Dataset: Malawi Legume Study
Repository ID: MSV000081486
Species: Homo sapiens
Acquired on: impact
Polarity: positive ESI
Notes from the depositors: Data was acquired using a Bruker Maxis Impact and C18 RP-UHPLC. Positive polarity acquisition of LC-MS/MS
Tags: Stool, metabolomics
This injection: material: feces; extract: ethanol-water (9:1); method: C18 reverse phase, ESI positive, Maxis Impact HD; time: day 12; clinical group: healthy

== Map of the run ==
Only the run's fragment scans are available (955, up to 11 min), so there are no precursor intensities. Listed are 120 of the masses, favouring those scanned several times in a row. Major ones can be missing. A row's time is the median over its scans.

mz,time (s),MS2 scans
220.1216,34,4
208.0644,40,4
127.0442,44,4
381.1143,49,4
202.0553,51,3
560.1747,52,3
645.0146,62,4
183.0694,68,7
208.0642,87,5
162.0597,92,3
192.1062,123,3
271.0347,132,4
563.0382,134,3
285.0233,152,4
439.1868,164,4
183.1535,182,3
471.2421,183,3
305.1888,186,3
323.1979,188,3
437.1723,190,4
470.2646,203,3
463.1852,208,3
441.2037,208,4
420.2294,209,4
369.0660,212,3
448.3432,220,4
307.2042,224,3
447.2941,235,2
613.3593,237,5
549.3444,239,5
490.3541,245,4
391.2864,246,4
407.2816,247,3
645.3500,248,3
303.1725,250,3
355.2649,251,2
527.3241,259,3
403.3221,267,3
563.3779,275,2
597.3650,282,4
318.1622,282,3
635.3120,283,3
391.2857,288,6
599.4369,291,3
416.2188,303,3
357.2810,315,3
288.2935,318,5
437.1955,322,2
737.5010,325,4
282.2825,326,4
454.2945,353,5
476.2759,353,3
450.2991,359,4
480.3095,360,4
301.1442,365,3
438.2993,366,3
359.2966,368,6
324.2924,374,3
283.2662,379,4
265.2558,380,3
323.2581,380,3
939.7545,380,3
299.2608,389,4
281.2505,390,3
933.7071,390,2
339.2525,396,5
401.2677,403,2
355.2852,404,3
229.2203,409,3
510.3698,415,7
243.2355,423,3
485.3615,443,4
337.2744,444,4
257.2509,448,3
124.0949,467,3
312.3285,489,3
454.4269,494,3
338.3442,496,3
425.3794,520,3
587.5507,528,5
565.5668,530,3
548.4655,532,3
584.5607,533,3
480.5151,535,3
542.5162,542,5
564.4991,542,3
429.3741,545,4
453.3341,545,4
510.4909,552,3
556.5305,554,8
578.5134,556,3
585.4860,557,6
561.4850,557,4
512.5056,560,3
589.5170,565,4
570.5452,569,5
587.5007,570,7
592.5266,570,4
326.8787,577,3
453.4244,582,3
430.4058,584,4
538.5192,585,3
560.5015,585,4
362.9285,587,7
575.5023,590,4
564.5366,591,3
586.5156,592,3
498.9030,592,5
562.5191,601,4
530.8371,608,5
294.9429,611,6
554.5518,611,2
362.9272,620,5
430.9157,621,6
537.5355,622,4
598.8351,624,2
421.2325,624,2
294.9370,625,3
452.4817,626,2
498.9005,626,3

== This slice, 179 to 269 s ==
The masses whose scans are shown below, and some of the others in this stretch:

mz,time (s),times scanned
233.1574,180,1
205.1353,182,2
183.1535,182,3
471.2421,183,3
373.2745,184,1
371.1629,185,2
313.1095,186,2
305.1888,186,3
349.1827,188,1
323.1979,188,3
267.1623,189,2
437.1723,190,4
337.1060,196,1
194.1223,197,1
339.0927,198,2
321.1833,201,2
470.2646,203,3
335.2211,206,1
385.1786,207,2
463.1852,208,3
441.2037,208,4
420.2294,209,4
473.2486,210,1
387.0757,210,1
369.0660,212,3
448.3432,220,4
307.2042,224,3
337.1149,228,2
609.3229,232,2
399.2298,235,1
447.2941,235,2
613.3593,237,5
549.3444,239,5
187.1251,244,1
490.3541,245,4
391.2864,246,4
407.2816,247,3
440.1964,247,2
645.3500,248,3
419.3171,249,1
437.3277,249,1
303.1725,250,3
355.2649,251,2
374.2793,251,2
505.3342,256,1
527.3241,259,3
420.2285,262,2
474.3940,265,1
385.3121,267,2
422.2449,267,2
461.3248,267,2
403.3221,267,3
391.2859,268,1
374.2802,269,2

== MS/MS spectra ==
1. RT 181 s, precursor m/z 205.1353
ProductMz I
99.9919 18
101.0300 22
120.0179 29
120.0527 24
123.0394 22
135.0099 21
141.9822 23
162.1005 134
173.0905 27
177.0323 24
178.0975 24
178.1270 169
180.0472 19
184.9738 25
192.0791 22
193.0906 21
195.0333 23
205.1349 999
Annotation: Ion formula probably C12H17N2O+. This scan alone may not settle the call.

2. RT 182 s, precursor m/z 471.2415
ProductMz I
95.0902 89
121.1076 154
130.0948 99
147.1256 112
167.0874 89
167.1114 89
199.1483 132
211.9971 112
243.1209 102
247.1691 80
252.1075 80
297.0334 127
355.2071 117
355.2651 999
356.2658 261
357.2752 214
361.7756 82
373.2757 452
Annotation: Ion formula probably C24H39O7S+. Class: Steroids and steroid derivatives.
Peaks: 199.1483 = C15H19+; 247.1691 = C16H23O2+; 355.2071 = C23H31OS+; 355.2651 = C21H39O2S+; 373.2757 = C24H37O3+ (H2O4S lost)

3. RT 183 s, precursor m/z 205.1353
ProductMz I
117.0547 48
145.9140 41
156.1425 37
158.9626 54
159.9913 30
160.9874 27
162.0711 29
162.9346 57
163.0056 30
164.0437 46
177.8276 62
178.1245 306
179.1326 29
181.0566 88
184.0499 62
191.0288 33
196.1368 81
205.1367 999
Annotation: Neutral losses: HCN to 178.1245.

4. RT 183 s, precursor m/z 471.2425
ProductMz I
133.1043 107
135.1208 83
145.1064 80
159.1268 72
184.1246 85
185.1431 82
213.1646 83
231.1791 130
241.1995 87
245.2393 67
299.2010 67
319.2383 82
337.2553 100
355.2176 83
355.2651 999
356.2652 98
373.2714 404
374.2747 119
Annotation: Ion C24H39O7S+, likely [M+H]+ of C24H38O7S; structure open. Class: Steroids and steroid derivatives.
Peaks: 133.1043 = C7H17S+; 213.1646 = C16H21+; 231.1791 = C13H27OS+; 241.1995 = C15H29S+; 299.2010 = C20H27O2+; 337.2553 = C21H37OS+; 355.2176 = C16H35O6S+; 355.2651 = C21H39O2S+; 373.2714 = C24H37O3+ (H2O4S lost)

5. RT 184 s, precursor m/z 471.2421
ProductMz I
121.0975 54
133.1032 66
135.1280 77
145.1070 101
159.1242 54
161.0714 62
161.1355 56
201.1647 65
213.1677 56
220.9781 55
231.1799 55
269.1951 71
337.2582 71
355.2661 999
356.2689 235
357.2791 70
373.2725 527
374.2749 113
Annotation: Ion C24H39O7S+, likely [M+H]+ of C24H38O7S; structure open. Class: Steroids and steroid derivatives.
Peaks: 161.1355 = C9H21S+; 201.1647 = C15H21+; 213.1677 = C13H25S+; 269.1951 = C16H29OS+; 355.2661 = C21H39O2S+; 373.2725 = C24H37O3+ (H2O4S lost)

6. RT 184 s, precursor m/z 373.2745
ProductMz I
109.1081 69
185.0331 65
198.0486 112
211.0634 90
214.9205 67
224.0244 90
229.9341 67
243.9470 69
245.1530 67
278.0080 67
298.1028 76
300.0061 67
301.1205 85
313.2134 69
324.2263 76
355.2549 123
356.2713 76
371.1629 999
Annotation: Ion formula C24H37O3+; adduct and structure open. This scan alone may not settle the call. Some main peaks are unassigned, so the spectrum may be mixed.

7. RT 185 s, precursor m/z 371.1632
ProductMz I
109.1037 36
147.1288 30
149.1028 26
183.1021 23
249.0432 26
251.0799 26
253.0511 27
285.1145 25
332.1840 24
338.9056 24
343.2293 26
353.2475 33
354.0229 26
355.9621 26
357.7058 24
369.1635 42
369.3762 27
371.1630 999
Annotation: Ion formula probably C18H22F2N4NaO+. This ion alone may not settle the call.

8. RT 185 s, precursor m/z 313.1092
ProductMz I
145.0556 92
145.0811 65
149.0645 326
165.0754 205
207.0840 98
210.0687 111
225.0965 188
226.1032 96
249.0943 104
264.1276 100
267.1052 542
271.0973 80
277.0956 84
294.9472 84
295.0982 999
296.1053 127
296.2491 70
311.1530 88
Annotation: Ion formula probably C16H14FN4O2+.
Peaks: 210.0687 = C9H9FN3O2+; 226.1032 = C15H13FN+ (CHN3O2 lost); 267.1052 = C15H12FN4+ (CH2O2 lost); 271.0973 = C14H12FN4O+ (C2H2O lost); 295.0982 = C16H12FN4O+ (H2O lost)

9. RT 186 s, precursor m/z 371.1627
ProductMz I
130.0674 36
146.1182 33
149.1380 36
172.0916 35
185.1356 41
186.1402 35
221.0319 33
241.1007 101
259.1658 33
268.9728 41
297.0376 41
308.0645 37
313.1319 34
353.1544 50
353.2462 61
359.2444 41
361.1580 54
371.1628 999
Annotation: Ion formula probably C18H22F2N4NaO+. This ion alone may not settle the call.

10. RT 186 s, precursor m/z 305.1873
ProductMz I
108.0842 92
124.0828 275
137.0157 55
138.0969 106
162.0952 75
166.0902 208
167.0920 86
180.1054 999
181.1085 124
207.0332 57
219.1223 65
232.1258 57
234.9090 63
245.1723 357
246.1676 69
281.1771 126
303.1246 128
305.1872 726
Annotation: Ion formula probably C17H25N2O3+. This scan alone may not settle the call. Some main peaks are unassigned, so the spectrum may be mixed.

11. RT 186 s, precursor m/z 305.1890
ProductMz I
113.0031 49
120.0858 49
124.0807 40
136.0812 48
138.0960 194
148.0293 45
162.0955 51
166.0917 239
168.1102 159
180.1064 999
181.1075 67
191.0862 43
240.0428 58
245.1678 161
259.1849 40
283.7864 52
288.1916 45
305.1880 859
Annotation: Ion formula probably C17H25N2O3+. This scan alone may not settle the call. Some main peaks are unassigned, so the spectrum may be mixed.

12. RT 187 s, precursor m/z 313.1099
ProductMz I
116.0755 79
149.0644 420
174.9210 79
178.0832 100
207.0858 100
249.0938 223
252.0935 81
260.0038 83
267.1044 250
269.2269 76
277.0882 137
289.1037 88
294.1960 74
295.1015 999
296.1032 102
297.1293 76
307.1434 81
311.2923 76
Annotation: Ion formula C18H17O5+; adduct and structure open. This scan alone may not settle the call.

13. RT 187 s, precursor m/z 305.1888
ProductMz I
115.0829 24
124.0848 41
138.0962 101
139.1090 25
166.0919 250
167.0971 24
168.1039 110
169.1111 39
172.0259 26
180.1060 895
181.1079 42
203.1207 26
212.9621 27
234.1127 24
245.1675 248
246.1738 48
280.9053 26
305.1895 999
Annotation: Neutral losses: C2H4O2 to 245.1675. Ranked ion formulas (unconfirmed): C15H30O4P+ 0.19.

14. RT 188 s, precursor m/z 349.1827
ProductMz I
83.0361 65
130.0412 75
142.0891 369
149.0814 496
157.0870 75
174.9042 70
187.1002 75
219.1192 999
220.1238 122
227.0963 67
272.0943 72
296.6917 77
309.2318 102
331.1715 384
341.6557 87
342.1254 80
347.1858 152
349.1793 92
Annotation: C18H22F2N4O, seen as [M+H]+; assigned to OC(CCCN1CCN(c2ncc(F)cn2)CC1)c1ccc(F)cc1. Class: Diazinanes.
Ranked candidates for C18H22F2N4O [M+H]+: OC(CCCN1CCN(c2ncc(F)cn2)CC1)c1ccc(F)cc1 (1.00); none of these (0.00)
Peaks: 149.0814 = C7H9N4+; 187.1002 = C7H12FN4O+; 219.1192 = C14H16FO+; 227.0963 = C14H12FN2+; 331.1715 = C18H21F2N4+ (H2O lost)

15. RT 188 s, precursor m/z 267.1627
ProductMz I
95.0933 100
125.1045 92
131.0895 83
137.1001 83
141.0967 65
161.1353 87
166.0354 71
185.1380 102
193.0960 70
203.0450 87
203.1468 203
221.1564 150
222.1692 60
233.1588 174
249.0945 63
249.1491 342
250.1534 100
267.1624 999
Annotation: Neutral losses: CH2O2 to 221.1564, CH2O2 + H2O to 203.1468.

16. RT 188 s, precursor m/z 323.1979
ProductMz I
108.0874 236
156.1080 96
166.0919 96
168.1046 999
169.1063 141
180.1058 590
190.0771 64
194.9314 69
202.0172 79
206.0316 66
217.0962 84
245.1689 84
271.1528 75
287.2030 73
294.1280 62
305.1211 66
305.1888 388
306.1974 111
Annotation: Ion formula probably C17H27N2O4+. This scan alone may not settle the call. Some main peaks are unassigned, so the spectrum may be mixed.

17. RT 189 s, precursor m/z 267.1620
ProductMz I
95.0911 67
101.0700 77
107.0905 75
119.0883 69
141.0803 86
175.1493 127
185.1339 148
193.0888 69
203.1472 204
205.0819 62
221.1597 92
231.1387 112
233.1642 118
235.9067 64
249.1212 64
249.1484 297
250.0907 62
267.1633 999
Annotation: Neutral losses: CH2O2 + H2O to 203.1472.

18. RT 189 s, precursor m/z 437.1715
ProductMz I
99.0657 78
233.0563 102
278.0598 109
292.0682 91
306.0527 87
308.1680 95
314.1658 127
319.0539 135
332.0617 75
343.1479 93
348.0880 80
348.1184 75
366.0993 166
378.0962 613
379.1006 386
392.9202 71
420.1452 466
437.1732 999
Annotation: Ion formula probably C24H25N2O6+. This scan alone may not settle the call.
Peaks: 233.0563 = C11H9N2O4+; 348.0880 = C20H14NO5+ (C4H11NO lost); 366.0993 = C20H16NO6+ (C4H9N lost); 378.0962 = C21H16NO6+ (C3H9N lost); 420.1452 = C24H22NO6+ (NH3 lost); 437.1732 = C24H25N2O6+ precursor

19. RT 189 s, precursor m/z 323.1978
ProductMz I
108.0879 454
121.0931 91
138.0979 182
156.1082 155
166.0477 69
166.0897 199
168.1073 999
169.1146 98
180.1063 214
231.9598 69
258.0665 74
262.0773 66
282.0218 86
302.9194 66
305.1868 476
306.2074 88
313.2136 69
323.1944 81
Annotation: Ion formula probably C17H27N2O4+. This scan alone may not settle the call. Some main peaks are unassigned, so the spectrum may be mixed.

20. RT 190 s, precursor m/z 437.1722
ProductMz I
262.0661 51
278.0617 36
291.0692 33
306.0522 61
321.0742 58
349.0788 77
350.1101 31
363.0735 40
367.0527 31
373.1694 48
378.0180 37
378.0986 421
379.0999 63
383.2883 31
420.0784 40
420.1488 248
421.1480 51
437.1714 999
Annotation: Ion formula probably C24H25N2O6+. This scan alone may not settle the call.
Peaks: 321.0742 = C19H13O5+; 378.0986 = C21H16NO6+ (C3H9N lost); 437.1714 = C24H25N2O6+ precursor

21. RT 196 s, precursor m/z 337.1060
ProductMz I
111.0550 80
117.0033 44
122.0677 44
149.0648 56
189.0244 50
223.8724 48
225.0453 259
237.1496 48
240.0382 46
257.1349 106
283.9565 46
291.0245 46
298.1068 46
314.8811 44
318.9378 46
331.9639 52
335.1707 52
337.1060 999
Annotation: Ion formula probably C18H18NaO5+. This ion alone may not settle the call.

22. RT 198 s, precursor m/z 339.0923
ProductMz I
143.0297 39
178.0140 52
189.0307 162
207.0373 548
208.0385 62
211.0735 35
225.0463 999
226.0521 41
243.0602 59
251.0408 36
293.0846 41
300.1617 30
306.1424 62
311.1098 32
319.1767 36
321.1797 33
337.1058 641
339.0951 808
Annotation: Reads as siloxane background ion.

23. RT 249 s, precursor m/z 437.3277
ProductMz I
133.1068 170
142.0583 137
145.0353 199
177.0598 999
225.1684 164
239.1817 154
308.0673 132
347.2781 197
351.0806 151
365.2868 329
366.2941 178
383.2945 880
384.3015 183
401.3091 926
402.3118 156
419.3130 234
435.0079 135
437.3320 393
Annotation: Ion formula C26H45O5+; adduct and structure open.

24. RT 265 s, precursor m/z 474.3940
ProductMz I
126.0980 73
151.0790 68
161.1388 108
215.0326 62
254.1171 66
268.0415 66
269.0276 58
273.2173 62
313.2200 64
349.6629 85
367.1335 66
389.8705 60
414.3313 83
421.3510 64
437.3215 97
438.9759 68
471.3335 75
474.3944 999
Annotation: Ion formula probably C30H52NO3+. This scan alone may not settle the call.

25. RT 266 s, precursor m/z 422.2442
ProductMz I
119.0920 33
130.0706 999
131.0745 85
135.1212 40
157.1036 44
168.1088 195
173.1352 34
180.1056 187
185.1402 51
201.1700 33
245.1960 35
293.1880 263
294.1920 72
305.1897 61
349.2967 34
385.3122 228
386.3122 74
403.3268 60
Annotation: Ion formula C25H32N3O3+; adduct and structure open. This scan alone may not settle the call. Some main peaks are unassigned, so the spectrum may be mixed.

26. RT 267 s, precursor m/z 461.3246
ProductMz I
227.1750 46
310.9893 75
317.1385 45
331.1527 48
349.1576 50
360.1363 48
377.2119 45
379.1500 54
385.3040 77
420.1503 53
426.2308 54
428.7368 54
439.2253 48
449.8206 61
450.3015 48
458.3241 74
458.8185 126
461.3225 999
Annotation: Ion formula probably C28H45O5+. This scan alone may not settle the call.

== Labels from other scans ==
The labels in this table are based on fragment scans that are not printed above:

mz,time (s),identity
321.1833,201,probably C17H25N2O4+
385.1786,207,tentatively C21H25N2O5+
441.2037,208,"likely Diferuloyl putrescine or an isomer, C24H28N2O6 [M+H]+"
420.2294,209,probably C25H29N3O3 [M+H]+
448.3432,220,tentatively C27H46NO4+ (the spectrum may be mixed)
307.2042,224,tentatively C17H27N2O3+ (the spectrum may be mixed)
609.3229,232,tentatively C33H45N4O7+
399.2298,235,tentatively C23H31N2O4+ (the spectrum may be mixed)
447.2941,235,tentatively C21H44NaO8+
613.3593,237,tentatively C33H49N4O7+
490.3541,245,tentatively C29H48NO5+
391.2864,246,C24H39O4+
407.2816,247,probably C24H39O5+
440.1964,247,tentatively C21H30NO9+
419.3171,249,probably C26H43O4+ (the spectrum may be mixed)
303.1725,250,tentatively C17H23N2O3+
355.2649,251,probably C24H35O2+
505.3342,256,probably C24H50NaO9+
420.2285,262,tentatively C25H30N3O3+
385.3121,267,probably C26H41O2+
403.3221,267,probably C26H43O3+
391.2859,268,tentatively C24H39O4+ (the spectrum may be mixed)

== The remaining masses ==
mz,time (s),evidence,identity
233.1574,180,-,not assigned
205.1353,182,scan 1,tentatively C12H17N2O+
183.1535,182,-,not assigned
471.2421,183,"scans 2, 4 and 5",probably C24H38O7S [M+H]+
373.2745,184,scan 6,probably C24H37O3+ (the spectrum may be mixed)
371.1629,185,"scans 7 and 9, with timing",probably [M+Na]+ of the molecule that gives 349.1827 (OC(CCCN1CCN(c2ncc(F)cn2)CC1)c1ccc(F)cc1)
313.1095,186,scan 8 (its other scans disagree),tentatively C16H14FN4O2+
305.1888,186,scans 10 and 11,tentatively C17H25N2O3+ (the spectrum may be mixed)
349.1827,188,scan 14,"OC(CCCN1CCN(c2ncc(F)cn2)CC1)c1ccc(F)cc1, C18H22F2N4O [M+H]+"
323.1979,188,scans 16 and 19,tentatively C17H27N2O4+ (the spectrum may be mixed)
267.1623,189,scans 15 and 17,not assigned
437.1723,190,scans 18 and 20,tentatively C24H25N2O6+
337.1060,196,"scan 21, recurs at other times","tentatively C18H18NaO5+ (perhaps background, or a peak's tail)"
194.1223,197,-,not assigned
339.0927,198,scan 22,probably a siloxane background ion
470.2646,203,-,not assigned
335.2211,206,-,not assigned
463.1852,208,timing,probably [M+Na]+ of the molecule that gives 441.2037 (likely Diferuloyl putrescine or an isomer)
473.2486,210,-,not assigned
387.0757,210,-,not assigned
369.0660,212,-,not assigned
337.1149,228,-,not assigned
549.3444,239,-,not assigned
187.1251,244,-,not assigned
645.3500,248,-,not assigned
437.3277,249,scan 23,probably C26H45O5+
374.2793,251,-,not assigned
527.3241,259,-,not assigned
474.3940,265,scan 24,tentatively C30H52NO3+
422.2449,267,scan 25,probably C25H32N3O3+ (the spectrum may be mixed)
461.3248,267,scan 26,tentatively C28H45O5+
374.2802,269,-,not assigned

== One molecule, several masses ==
- At 188 s, 2 masses probably come from one molecule, OC(CCCN1CCN(c2ncc(F)cn2)CC1)c1ccc(F)cc1 (C18H22F2N4O): 349.1827 [M+H]+ and 371.1629 [M+Na]+.
- At 208 s, 2 masses probably come from one molecule, likely Diferuloyl putrescine or an isomer (C24H28N2O6): 441.2037 [M+H]+ and 463.1852 [M+Na]+.